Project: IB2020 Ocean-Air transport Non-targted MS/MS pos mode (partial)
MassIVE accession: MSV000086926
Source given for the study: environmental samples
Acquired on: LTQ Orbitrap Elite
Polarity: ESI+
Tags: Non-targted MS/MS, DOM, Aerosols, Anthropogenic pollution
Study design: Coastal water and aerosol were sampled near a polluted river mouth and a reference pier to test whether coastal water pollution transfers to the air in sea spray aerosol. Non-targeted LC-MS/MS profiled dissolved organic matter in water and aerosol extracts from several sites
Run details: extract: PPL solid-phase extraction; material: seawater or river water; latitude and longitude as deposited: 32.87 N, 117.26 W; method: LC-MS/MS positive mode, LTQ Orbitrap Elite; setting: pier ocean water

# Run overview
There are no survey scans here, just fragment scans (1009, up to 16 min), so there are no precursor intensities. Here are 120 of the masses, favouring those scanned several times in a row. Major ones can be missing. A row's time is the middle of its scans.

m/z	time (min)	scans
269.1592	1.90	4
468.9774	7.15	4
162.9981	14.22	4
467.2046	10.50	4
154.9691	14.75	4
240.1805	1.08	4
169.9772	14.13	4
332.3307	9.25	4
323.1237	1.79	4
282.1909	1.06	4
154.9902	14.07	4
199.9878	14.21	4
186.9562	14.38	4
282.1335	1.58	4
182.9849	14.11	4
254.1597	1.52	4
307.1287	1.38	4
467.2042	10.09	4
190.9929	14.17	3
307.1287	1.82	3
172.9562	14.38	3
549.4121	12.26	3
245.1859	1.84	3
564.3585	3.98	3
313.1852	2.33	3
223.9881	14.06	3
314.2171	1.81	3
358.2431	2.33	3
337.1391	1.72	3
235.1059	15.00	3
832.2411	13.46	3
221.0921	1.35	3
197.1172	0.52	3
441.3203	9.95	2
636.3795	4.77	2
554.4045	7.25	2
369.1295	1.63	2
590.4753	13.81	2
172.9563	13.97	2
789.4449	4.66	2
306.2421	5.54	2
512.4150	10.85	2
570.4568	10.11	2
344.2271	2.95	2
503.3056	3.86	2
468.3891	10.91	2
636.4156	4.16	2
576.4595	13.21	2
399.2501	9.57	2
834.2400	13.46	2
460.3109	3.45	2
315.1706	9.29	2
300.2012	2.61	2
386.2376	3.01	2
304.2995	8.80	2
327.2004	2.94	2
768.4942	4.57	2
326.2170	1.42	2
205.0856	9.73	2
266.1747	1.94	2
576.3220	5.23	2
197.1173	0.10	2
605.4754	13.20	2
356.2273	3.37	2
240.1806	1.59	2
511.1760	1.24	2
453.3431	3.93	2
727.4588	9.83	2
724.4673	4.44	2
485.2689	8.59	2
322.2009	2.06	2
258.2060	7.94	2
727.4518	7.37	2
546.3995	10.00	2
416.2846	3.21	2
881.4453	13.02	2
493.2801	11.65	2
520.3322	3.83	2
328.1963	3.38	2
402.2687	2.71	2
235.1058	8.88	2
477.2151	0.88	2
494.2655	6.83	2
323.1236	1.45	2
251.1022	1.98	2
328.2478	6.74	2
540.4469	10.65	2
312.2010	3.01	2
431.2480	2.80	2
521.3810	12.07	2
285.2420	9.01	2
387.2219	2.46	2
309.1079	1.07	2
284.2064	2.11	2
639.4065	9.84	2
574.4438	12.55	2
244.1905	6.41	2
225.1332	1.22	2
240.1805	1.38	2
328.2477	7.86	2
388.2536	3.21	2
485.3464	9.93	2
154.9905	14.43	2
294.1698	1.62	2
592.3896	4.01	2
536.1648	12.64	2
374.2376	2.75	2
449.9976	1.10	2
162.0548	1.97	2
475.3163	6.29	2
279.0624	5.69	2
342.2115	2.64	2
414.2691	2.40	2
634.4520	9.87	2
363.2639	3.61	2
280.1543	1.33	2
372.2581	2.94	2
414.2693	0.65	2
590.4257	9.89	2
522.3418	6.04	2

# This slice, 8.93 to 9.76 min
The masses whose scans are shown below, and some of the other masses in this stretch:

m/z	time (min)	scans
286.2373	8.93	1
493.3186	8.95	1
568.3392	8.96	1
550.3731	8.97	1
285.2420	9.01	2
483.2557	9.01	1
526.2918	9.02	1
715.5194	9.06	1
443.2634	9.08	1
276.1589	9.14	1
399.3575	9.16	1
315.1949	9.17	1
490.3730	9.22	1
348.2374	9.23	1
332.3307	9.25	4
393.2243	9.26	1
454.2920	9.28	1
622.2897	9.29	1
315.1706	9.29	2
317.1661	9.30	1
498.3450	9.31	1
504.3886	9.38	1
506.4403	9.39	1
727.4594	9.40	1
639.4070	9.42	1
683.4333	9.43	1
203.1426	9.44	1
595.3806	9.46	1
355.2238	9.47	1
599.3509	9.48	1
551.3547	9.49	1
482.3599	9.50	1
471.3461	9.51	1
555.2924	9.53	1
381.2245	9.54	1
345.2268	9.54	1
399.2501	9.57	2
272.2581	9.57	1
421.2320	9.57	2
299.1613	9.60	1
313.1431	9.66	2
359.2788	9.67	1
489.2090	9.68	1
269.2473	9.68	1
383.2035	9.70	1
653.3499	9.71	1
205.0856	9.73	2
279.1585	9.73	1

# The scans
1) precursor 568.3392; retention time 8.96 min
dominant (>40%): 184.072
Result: A weak lead: LPC 22:6, C30H50NO7P, [M+H]+. Estimated probability 0.56.
Assigned peaks:
184.072 C5H15NO4P+

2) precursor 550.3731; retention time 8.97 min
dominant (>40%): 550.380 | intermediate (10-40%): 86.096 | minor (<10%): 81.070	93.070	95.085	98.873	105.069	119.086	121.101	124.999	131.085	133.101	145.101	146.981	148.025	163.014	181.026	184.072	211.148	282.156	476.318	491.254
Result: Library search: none. Formula: undetermined. By mass alone: 133.101 C10H13+, 131.085 C10H11+, 105.069 C8H9+, 95.085 C7H11+, 93.070 C7H9+, 86.096 C5H12N+, 81.070 C6H9+.

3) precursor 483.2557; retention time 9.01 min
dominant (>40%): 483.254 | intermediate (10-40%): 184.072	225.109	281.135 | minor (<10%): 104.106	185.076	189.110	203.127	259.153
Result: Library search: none. Formula: undetermined. By mass alone: 104.106 C5H14NO+.

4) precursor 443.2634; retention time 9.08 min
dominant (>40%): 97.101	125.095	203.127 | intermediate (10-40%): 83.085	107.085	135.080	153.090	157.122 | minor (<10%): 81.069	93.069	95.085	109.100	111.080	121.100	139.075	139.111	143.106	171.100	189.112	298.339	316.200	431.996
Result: C23H39O8+; most likely C23H38O8 as [M+H]+. No structure assigned. Estimated probability 0.73.
Assigned peaks:
81.069 C6H9+
83.085 C6H11+
93.069 C7H9+
95.085 C7H11+
97.101 C7H13+
107.085 C8H11+
109.100 C8H13+
111.080 C7H11O+
121.100 C9H13+
125.095 C8H13O+
135.080 C9H11O+
139.075 C8H11O2+
139.111 C9H15O+
143.106 C8H15O2+
153.090 C9H13O2+
157.122 C9H17O2+
171.100 C9H15O3+
189.112 C9H17O4+
203.127 C10H19O4+

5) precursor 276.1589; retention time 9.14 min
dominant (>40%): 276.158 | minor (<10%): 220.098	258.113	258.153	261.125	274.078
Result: Best ion formula, uncertain: C16H22NO3+.

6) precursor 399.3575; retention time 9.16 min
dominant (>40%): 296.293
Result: [M+H]+ of C23H46N2O3; probably pendecamaine, CCCCCCCCCCCCCCCC(=O)NCCC[N+](C)(C)CC(=O)[O-] or a near isomer. Estimated probability 0.79. Class: Carboxylic acids and derivatives.
Assigned peaks:
296.293 C19H38NO+ loss of C4H9NO2

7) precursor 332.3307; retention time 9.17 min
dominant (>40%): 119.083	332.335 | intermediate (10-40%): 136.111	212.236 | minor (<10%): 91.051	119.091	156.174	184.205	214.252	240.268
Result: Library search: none. Formula: undetermined. By mass alone: 156.174 C10H22N+, 136.111 C9H14N+.

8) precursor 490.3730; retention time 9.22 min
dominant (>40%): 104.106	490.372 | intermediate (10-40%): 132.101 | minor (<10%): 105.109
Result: [M+H]+ of C26H51NO7; probably LDGCC 16:0, CCCCCCCCCCCCCCCC(=O)OCC(O)COC(OCC[N+](C)(C)C)C(=O)[O-] or a near isomer. Estimated probability 0.84.
Assigned peaks:
104.106 C5H14NO+
132.101 C6H14NO2+
490.372 C26H52NO7+ precursor

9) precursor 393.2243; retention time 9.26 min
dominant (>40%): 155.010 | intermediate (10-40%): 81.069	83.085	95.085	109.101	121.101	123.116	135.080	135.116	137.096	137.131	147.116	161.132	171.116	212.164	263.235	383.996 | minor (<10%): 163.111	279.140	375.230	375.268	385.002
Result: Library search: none. Ranked ion formulas (unconfirmed): C20H34NaO6+, score 0.11. By mass alone: 171.116 C13H15+, 163.111 C11H15O+, 161.132 C12H17+, 147.116 C11H15+, 137.096 C9H13O+, 135.116 C10H15+, 135.080 C9H11O+, 123.116 C9H15+, 121.101 C9H13+, 109.101 C8H13+, 95.085 C7H11+, 83.085 C6H11+, 81.069 C6H9+.

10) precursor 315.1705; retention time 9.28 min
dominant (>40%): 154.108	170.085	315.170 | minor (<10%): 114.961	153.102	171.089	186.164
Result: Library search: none. Formula: undetermined. By mass alone: 154.108 C6H12N5+, 153.102 C8H13N2O+.

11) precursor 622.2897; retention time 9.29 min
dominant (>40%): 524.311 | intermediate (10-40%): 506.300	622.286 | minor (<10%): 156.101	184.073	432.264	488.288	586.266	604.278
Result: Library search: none. Formula: undetermined. Neutral losses: H3PO4 to 524.311. By mass alone: 156.101 C8H14NO2+.

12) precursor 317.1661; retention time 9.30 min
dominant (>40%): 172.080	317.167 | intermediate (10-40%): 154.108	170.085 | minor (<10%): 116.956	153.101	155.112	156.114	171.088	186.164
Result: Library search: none. Formula: undetermined. By mass alone: 154.108 C6H12N5+, 153.101 C8H13N2O+.

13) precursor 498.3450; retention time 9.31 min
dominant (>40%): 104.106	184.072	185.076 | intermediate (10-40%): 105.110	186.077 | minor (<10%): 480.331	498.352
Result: Best ion formula, uncertain: C24H51NO7P+. The selected precursor is its M+2 isotope peak. Estimated probability 0.84.

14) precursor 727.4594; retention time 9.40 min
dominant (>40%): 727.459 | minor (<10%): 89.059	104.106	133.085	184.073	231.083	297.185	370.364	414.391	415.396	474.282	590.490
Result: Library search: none. Formula: undetermined. By mass alone: 133.085 C6H13O3+, 104.106 C5H14NO+, 89.059 C4H9O2+.

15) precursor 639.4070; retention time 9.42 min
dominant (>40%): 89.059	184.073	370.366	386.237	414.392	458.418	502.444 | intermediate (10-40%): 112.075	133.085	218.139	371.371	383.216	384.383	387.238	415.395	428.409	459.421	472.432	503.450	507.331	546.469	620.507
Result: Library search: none. Formula: undetermined. By mass alone: 133.085 C6H13O3+, 112.075 C6H10NO+, 89.059 C4H9O2+.

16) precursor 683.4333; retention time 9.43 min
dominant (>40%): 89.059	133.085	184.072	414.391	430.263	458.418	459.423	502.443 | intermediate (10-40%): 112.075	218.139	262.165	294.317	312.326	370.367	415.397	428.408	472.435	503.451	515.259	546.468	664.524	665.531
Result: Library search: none. Formula: undetermined. By mass alone: 133.085 C6H13O3+, 112.075 C6H10NO+, 89.059 C4H9O2+.

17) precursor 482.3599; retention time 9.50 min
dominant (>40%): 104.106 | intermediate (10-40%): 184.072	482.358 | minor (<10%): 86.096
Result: Likely the lipid LPC O-16:0 (C24H52NO6P, [M+H]+). Estimated probability 0.84.
Assigned peaks:
86.096 C5H12N+
104.106 C5H14NO+
184.072 C5H15NO4P+
482.358 C24H53NO6P+ precursor

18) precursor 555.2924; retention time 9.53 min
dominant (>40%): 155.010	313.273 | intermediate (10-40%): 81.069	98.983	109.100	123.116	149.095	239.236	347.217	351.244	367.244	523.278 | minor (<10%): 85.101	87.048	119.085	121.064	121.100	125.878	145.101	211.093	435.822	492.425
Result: A weak lead: LPI 16:0, C25H49O12P, [M+H-H2O]+. Estimated probability 0.58.
Assigned peaks:
81.069 C6H9+
85.101 C6H13+
98.983 H4O4P+
109.100 C8H13+
119.085 C9H11+
121.064 C8H9O+
121.100 C9H13+
123.116 C9H15+
145.101 C11H13+
149.095 C10H13O+
155.010 C3H8O5P+
239.236 C16H31O+

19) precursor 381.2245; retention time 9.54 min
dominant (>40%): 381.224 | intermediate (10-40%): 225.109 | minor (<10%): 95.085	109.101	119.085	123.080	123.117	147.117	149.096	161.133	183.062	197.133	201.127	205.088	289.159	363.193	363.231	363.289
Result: Best ion formula, uncertain: C19H34NaO6+. Estimated probability 0.60.
Assigned peaks:
95.085 C7H11+
109.101 C8H13+
119.085 C9H11+
123.080 C8H11O+
123.117 C9H15+
149.096 C10H13O+
183.062 C7H12NaO4+ loss of C12H22O2
225.109 C10H18NaO4+ loss of C9H16O2
381.224 C19H34NaO6+ precursor

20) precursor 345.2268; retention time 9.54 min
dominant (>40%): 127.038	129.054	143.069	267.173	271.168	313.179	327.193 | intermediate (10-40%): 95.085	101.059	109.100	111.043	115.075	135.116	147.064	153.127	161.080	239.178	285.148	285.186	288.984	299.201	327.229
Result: Best ion formula, uncertain: C18H33O6+. Another ion of the same compound would help confirm this. Estimated probability 0.64.
Assigned peaks:
95.085 C7H11+
101.059 C5H9O2+
109.100 C8H13+
111.043 C6H7O2+
115.075 C6H11O2+
127.038 C6H7O3+
129.054 C6H9O3+
135.116 C10H15+
143.069 C7H11O3+
147.064 C6H11O4+ loss of C12H22O2
153.127 C10H17O+ loss of C8H16O5
161.080 C7H13O4+ loss of C11H20O2

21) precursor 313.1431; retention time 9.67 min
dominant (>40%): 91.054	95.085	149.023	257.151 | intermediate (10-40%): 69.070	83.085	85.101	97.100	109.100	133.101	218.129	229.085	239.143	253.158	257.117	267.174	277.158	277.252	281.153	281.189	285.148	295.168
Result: [M+H]+ of C19H20O4; probably Benzyl butyl phthalate, CCCCOC(=O)c1ccccc1C(=O)OCc1ccccc1 or a near isomer. Estimated probability 0.80.
Assigned peaks:
69.070 C5H9+
83.085 C6H11+
85.101 C6H13+
91.054 C7H7+
95.085 C7H11+
97.100 C7H13+
109.100 C8H13+
133.101 C10H13+ loss of C9H8O4
149.023 C8H5O3+ loss of C11H16O
218.129 C14H18O2+•
229.085 C14H13O3+ loss of C5H8O
285.148 C18H21O3+ loss of CO
Ranked candidates for C19H20O4 [M+H]+:
Benzyl butyl phthalate, CCCCOC(=O)c1ccccc1C(=O)OCc1ccccc1 44%
something else 56%

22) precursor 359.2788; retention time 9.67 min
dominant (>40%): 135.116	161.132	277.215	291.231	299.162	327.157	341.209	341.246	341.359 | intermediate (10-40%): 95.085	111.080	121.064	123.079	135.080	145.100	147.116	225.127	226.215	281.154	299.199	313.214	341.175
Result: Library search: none. Formula: undetermined. By mass alone: 147.116 C11H15+, 145.100 C11H13+, 135.116 C10H15+, 135.080 C9H11O+, 123.079 C8H11O+, 121.064 C8H9O+, 111.080 C7H11O+, 95.085 C7H11+.

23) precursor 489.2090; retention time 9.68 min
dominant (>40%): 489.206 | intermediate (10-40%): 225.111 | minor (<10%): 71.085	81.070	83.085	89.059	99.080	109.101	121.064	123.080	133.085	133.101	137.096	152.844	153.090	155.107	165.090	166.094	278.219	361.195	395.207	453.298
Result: Best ion formula, uncertain: C24H34NaO9+. Estimated probability 0.83.
Assigned peaks:
71.085 C5H11+
81.070 C6H9+
83.085 C6H11+
89.059 C4H9O2+
99.080 C6H11O+
109.101 C8H13+
121.064 C8H9O+
123.080 C8H11O+
133.085 C6H13O3+
133.101 C10H13+
137.096 C9H13O+
153.090 C9H13O2+
155.107 C9H15O2+
165.090 C10H13O2+
225.111 C12H17O4+
489.206 C24H34NaO9+ precursor

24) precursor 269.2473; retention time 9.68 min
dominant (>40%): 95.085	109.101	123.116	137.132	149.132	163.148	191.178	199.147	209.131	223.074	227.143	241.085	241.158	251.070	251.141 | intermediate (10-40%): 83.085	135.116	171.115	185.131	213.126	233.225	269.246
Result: Best ion formula, uncertain: C17H33O2+.

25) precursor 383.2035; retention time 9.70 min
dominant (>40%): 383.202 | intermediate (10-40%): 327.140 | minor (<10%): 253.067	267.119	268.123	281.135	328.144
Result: [M+Na]+ of C18H32O7, probably Tributyl citrate, CCCCOC(=O)CC(O)(CC(=O)OCCCC)C(=O)OCCCC. Estimated probability 0.87. Class: Carboxylic acids and derivatives.
Assigned peaks:
253.067 C10H14NaO6+ loss of C8H18O
267.119 C12H20NaO5+ loss of C6H12O2
281.135 C13H22NaO5+ loss of C5H10O2
327.140 C14H24NaO7+ loss of C4H8
383.202 C18H32NaO7+ precursor
Ranked candidates for C18H32O7 [M+Na]+:
Tributyl citrate, CCCCOC(=O)CC(O)(CC(=O)OCCCC)C(=O)OCCCC 87%
tris(2-methylpropyl) 2-hydroxypropane-1,2,3-tricarboxylate, CC(C)COC(=O)CC(O)(CC(=O)OCC(C)C)C(=O)OCC(C)C 6%
something else 7%

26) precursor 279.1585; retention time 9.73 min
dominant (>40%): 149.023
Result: Tentatively Dibutyl phthalate, CCCCOC(=O)c1ccccc1C(=O)OCCCC or a related isomer (C16H22O4, [M+H]+). Estimated probability 0.52. Class: Benzene and substituted derivatives.
Assigned peaks:
149.023 C8H5O3+ loss of C8H18O

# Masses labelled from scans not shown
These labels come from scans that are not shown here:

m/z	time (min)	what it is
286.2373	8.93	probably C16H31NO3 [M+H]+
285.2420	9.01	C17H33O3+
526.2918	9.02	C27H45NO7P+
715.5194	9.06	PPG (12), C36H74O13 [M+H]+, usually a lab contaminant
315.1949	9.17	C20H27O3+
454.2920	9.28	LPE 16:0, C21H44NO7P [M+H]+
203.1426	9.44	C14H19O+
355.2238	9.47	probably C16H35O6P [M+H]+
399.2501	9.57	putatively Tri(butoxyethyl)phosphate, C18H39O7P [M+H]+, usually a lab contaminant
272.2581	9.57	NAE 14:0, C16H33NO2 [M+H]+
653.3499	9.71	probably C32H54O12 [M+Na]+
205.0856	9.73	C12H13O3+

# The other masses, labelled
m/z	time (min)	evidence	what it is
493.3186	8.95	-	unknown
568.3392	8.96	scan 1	tentatively LPC 22:6, C30H50NO7P [M+H]+
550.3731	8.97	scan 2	unknown
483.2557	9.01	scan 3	unknown
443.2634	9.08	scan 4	probably C23H38O8 [M+H]+
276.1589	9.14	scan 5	tentatively C16H22NO3+
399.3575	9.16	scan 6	likely pendecamaine or an isomer, C23H46N2O3 [M+H]+, usually a lab contaminant
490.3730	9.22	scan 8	likely LDGCC 16:0 or an isomer, C26H51NO7 [M+H]+
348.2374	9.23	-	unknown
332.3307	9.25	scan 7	unknown
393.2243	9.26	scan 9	unknown
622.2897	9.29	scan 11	unknown
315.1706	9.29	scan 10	unknown
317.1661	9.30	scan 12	unknown
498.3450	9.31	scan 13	perhaps an isotope peak of C24H51NO7P+
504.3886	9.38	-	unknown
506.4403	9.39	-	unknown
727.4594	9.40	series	probably a PEG-type polymer or detergent, one of a series 44.026 Da apart in neutral mass
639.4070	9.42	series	probably a PEG-type polymer or detergent, one of a series 44.026 Da apart in neutral mass
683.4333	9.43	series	probably a PEG-type polymer or detergent, one of a series 44.026 Da apart in neutral mass
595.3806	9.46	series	probably a PEG-type polymer or detergent, one of a series 44.026 Da apart in neutral mass
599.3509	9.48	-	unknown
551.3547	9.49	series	probably a PEG-type polymer or detergent, one of a series 44.026 Da apart in neutral mass
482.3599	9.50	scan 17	likely LPC O-16:0, C24H52NO6P [M+H]+
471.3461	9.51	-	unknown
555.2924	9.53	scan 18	tentatively LPI 16:0, C25H49O12P [M+H-H2O]+
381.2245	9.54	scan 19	tentatively C19H34NaO6+
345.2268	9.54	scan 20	tentatively C18H33O6+
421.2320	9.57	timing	probably [M+Na]+ of the molecule that gives 399.2501 (putatively Tri(butoxyethyl)phosphate), usually a lab contaminant
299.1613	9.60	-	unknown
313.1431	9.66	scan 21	likely Benzyl butyl phthalate or an isomer, C19H20O4 [M+H]+, usually a lab contaminant
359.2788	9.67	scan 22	unknown
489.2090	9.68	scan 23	tentatively C24H34NaO9+
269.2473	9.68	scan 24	tentatively C17H33O2+
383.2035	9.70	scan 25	likely Tributyl citrate, C18H32O7 [M+Na]+, usually a lab contaminant
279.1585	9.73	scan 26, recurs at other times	tentatively Dibutyl phthalate or an isomer, C16H22O4 [M+H]+, usually a lab contaminant (perhaps background, or a peak's tail)

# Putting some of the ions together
- At 9.57 min, 2 masses probably come from one molecule, putatively Tri(butoxyethyl)phosphate (C18H39O7P), usually a lab contaminant: 399.2501 [M+H]+ and 421.2320 [M+Na]+.